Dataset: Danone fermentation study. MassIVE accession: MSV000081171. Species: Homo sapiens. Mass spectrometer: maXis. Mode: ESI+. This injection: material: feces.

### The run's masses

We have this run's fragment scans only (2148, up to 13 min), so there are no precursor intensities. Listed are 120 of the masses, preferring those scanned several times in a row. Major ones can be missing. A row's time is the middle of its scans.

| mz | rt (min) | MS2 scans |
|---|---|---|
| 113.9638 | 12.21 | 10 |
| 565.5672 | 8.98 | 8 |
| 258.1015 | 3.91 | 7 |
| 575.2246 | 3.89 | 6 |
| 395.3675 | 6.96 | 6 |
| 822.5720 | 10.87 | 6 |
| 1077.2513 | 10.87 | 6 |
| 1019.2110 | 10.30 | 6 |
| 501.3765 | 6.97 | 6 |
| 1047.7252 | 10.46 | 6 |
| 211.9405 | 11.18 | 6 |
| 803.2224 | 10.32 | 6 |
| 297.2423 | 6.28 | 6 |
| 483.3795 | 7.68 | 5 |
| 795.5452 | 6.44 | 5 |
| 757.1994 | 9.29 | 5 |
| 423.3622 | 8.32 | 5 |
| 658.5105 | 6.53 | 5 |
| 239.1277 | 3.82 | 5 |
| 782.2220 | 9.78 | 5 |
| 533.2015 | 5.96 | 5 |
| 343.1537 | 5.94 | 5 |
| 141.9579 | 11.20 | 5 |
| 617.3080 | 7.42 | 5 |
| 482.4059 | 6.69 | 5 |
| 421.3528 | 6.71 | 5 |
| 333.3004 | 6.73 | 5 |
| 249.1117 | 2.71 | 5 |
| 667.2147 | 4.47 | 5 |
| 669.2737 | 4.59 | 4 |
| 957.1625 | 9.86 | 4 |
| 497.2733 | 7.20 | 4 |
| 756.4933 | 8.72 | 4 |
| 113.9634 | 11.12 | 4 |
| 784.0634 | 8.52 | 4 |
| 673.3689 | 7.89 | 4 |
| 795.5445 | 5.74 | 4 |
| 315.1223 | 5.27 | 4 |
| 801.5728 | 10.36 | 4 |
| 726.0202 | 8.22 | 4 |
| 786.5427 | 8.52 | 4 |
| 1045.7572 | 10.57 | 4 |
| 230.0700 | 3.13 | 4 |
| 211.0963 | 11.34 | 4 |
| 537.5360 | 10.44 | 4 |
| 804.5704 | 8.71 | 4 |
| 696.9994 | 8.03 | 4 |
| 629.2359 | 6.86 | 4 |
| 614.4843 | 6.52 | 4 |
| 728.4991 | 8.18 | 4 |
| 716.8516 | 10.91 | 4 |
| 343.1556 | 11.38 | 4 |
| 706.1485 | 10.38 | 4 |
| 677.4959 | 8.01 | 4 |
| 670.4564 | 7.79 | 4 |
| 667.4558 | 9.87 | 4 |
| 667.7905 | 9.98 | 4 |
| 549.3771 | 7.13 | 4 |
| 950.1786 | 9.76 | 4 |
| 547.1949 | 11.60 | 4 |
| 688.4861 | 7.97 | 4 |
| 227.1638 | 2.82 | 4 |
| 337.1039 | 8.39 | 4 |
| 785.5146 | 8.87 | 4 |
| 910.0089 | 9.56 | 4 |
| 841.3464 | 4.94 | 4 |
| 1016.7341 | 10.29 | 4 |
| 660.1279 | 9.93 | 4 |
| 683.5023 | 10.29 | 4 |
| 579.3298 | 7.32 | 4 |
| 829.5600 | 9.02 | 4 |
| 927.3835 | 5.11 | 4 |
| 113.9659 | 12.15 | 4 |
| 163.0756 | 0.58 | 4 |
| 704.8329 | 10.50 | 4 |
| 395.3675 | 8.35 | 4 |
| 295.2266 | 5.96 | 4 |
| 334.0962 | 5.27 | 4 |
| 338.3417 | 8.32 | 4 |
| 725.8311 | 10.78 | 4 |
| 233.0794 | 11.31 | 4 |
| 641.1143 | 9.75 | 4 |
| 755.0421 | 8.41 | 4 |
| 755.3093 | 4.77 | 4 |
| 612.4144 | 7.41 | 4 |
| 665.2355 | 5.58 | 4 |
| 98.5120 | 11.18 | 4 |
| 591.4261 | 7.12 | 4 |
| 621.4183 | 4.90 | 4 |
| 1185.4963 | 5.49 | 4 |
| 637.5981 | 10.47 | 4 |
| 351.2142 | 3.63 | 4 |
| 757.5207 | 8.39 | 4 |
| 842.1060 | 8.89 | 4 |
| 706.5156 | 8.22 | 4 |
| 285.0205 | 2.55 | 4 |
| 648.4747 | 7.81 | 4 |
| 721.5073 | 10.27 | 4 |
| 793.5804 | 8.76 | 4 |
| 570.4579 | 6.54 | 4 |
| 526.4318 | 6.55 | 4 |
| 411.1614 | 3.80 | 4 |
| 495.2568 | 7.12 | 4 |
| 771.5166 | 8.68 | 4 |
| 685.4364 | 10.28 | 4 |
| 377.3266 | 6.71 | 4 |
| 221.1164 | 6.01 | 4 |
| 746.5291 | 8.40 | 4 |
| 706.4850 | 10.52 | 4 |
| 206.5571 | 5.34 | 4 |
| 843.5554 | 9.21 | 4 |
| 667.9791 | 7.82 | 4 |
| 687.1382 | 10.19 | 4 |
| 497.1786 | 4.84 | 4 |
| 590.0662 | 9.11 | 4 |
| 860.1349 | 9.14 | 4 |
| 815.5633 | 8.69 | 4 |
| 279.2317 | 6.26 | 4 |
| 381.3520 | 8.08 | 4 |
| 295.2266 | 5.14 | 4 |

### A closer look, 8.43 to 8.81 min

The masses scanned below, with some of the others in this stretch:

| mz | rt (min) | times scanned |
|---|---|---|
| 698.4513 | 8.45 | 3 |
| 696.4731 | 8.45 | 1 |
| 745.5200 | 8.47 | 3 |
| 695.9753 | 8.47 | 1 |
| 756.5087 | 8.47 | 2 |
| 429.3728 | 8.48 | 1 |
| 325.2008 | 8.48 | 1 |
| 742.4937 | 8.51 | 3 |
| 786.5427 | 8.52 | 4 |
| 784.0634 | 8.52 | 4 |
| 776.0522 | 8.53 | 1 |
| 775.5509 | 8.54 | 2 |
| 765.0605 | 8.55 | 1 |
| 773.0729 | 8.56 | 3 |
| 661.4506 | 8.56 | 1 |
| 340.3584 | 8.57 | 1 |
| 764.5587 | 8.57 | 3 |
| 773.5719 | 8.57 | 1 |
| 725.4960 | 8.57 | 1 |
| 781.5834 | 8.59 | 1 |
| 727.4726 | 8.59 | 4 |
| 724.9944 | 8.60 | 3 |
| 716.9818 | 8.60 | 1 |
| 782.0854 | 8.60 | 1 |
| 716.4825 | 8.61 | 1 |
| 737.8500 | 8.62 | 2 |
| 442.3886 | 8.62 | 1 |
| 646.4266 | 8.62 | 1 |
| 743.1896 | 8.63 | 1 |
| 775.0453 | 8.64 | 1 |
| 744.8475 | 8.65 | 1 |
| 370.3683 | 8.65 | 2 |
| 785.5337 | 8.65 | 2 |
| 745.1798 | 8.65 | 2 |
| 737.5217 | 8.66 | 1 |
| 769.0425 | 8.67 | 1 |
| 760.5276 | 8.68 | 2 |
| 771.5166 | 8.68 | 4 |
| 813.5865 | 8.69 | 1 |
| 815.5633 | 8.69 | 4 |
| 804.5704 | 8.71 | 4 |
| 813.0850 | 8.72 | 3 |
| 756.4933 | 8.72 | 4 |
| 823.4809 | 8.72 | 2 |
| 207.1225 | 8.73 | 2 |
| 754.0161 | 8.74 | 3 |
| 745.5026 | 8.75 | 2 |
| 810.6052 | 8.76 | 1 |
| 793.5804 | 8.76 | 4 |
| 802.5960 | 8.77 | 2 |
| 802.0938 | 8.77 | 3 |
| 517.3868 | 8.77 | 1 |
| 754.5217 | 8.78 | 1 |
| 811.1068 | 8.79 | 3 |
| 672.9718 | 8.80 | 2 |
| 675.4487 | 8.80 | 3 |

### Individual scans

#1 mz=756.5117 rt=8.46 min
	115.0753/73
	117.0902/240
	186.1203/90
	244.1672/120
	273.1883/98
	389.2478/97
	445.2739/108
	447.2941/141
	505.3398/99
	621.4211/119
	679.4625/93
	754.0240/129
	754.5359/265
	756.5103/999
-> Small ions: 115.0753 C6H11O2+.

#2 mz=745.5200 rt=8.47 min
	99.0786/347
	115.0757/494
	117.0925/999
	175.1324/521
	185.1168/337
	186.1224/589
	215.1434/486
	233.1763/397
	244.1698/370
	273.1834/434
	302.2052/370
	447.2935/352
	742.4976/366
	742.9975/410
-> Small ions: 115.0757 C6H11O2+.

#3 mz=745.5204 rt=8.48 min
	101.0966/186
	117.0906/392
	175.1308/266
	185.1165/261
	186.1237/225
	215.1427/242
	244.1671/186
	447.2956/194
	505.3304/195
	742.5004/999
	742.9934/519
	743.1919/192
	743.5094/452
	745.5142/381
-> Small ions: 101.0966 C6H13O+.

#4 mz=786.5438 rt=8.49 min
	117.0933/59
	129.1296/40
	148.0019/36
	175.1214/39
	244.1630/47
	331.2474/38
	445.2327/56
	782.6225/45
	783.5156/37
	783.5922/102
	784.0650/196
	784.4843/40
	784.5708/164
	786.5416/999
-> Tentative composition C46H77NO7P+. This scan alone may not settle the call.

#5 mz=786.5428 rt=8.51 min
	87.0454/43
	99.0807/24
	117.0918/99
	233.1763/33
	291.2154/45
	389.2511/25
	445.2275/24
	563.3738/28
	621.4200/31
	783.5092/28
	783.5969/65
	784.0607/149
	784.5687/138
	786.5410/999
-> Tentative composition C46H77NO7P+. This scan alone may not settle the call.

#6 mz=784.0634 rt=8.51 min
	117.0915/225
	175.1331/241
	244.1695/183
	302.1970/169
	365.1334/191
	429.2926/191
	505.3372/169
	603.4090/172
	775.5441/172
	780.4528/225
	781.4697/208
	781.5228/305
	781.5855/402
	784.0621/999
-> Small ions: 117.0915 C6H13O2+.

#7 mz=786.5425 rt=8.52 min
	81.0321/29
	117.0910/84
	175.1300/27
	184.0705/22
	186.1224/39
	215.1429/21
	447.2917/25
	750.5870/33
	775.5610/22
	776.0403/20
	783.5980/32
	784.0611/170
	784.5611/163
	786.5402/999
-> Tentative composition C46H77NO7P+. This scan alone may not settle the call.

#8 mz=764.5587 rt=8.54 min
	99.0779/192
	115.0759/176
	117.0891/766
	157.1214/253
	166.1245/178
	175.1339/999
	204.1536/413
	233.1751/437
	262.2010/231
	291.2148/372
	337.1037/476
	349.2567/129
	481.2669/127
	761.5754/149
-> Tentative composition C44H79NO7P+. This scan alone may not settle the call.

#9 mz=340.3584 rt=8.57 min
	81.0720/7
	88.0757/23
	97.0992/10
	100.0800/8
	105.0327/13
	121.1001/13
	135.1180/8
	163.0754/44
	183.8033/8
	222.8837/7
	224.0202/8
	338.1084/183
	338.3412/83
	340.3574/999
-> Tentative composition C22H46NO+.

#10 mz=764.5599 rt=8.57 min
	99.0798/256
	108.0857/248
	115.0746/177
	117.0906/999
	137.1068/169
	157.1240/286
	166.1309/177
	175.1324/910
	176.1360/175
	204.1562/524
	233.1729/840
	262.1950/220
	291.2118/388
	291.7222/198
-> A weak lead: PC 36:4, C44H80NO8P, [M+H-H2O]+. This scan alone may not settle the call. (p = 0.68).
Fragment ions:
99.0798 = C6H11O+
115.0746 = C6H11O2+
117.0906 = C6H13O2+
175.1324 = C9H19O3+
291.2118 = C22H27+

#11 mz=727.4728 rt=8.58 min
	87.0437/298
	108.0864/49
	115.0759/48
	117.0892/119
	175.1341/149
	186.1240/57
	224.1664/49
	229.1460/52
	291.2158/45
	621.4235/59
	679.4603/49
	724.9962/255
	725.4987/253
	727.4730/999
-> Small ions: 115.0759 C6H11O2+, 87.0437 C4H7O2+.

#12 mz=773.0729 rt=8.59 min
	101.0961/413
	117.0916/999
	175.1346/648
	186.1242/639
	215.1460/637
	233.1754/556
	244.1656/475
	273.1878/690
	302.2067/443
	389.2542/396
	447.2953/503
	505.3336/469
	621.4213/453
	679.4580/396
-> Small ions: 117.0916 C6H13O2+, 101.0961 C6H13O+.

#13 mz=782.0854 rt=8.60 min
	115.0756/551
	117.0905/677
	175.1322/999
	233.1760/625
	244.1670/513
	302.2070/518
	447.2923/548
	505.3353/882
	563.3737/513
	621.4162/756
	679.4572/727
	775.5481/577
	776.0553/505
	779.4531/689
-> Small ions: 115.0756 C6H11O2+.

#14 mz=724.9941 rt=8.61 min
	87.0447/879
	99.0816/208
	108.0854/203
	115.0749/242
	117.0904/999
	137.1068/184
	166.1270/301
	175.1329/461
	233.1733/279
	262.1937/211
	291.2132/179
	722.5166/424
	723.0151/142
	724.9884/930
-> Small ions: 137.1068 C8H13N2+, 87.0447 C4H7O2+.

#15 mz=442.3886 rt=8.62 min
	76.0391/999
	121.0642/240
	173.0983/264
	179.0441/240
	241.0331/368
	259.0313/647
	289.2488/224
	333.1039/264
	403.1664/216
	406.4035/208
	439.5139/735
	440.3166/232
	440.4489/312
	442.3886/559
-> The ion is C26H52NO4+. Some main peaks are unassigned, so the spectrum may be mixed.

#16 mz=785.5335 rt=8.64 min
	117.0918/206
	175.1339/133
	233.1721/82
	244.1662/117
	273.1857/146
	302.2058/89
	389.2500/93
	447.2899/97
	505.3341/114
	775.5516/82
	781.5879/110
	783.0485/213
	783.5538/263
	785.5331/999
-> Small ions: 117.0918 C6H13O2+.

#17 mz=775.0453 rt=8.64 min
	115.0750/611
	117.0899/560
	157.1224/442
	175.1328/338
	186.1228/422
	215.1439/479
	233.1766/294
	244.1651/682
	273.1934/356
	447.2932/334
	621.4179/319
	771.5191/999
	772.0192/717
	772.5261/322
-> Small ions: 157.1224 C9H17O2+.

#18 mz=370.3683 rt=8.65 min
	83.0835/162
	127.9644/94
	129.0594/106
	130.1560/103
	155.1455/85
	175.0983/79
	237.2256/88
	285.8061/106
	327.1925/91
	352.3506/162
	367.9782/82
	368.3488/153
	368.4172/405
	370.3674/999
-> Tentative composition C23H48NO2+.

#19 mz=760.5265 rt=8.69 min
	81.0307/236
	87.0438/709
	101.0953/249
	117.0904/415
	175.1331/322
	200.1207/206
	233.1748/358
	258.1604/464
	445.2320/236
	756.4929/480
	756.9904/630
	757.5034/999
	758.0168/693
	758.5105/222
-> Small ions: 87.0438 C4H7O2+.

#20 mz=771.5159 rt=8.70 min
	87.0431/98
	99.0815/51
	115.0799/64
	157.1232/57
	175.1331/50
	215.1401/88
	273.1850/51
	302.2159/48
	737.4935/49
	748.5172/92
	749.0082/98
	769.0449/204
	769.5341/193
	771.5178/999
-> Small ions: 87.0431 C4H7O2+.

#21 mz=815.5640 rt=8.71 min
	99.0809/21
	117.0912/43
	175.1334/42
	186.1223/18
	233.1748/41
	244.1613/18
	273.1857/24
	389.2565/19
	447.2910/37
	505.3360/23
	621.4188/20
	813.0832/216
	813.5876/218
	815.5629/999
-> Small ions: 117.0912 C6H13O2+, 99.0809 C6H11O+.

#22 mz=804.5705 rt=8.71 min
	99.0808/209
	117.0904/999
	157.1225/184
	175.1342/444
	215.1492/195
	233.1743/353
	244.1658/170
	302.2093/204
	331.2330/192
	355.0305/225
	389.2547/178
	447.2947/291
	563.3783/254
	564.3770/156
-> Small ions: 157.1225 C9H17O2+, 99.0808 C6H11O+.

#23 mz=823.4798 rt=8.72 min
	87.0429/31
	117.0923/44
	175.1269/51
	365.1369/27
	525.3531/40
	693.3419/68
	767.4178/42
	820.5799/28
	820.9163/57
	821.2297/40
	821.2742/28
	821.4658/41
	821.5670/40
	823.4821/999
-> Tentative composition C42H72NaO14+. This scan alone may not settle the call.

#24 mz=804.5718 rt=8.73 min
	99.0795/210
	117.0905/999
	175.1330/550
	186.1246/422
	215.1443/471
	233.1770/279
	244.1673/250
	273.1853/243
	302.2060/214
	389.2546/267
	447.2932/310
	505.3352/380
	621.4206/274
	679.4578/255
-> Not annotated.

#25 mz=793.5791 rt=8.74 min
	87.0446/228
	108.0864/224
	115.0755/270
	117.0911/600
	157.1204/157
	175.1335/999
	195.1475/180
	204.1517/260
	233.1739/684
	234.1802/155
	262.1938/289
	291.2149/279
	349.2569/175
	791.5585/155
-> Small ions: 117.0911 C6H13O2+, 115.0755 C6H11O2+, 87.0446 C4H7O2+.

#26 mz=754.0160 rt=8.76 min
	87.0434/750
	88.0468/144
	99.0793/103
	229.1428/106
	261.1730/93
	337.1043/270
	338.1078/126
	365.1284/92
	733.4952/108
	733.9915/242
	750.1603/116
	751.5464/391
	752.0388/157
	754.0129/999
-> Small ions: 87.0434 C4H7O2+.

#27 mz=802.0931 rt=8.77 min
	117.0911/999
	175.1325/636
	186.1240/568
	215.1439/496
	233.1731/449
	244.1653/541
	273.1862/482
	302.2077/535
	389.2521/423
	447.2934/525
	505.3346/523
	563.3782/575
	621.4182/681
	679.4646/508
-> Small ions: 117.0911 C6H13O2+.

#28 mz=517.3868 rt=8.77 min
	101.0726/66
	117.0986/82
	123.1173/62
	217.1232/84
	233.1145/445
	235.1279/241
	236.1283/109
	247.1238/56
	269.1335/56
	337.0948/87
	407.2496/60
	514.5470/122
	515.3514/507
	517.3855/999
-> The ion is C30H54NaO5+. This scan alone may not settle the call.

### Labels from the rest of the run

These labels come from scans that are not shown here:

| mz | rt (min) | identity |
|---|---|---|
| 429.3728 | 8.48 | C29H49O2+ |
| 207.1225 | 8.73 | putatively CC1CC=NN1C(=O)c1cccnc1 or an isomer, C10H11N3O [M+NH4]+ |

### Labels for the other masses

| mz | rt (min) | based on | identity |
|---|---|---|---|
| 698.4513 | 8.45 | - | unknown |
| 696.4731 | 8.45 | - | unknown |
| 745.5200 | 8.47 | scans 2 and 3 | unknown |
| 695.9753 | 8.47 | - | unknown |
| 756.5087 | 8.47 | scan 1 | unknown |
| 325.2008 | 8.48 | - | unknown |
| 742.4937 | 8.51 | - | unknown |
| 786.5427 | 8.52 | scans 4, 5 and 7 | tentatively C46H77NO7P+ |
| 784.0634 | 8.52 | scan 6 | unknown |
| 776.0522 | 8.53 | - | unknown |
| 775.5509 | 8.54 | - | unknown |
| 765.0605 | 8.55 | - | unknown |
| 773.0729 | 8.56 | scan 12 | unknown |
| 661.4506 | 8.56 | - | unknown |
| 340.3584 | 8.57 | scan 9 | tentatively C22H46NO+ |
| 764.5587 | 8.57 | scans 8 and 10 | tentatively PC 36:4, C44H80NO8P [M+H-H2O]+ |
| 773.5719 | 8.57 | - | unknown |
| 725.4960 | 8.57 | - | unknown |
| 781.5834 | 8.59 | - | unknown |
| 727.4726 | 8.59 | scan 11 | unknown |
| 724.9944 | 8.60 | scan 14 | unknown |
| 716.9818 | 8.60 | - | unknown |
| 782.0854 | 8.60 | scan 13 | unknown |
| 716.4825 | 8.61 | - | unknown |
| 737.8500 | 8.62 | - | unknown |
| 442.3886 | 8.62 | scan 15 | probably C26H52NO4+ (the spectrum may be mixed) |
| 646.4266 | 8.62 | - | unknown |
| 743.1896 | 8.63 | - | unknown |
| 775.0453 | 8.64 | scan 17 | unknown |
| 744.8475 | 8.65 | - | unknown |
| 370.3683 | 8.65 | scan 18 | tentatively C23H48NO2+ |
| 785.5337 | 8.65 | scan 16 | unknown |
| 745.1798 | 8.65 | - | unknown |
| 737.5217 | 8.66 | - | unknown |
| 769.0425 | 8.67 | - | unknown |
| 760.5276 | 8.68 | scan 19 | unknown |
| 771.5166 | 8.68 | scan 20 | unknown |
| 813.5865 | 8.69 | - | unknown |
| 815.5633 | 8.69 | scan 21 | unknown |
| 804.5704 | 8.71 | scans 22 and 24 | unknown |
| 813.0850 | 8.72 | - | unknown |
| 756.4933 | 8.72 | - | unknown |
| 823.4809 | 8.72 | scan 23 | tentatively C42H72NaO14+ |
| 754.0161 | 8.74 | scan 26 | unknown |
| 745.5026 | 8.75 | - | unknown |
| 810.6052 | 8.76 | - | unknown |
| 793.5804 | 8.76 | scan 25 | unknown |
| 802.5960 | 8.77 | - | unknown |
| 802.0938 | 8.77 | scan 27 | unknown |
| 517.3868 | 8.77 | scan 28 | probably C30H54NaO5+ |
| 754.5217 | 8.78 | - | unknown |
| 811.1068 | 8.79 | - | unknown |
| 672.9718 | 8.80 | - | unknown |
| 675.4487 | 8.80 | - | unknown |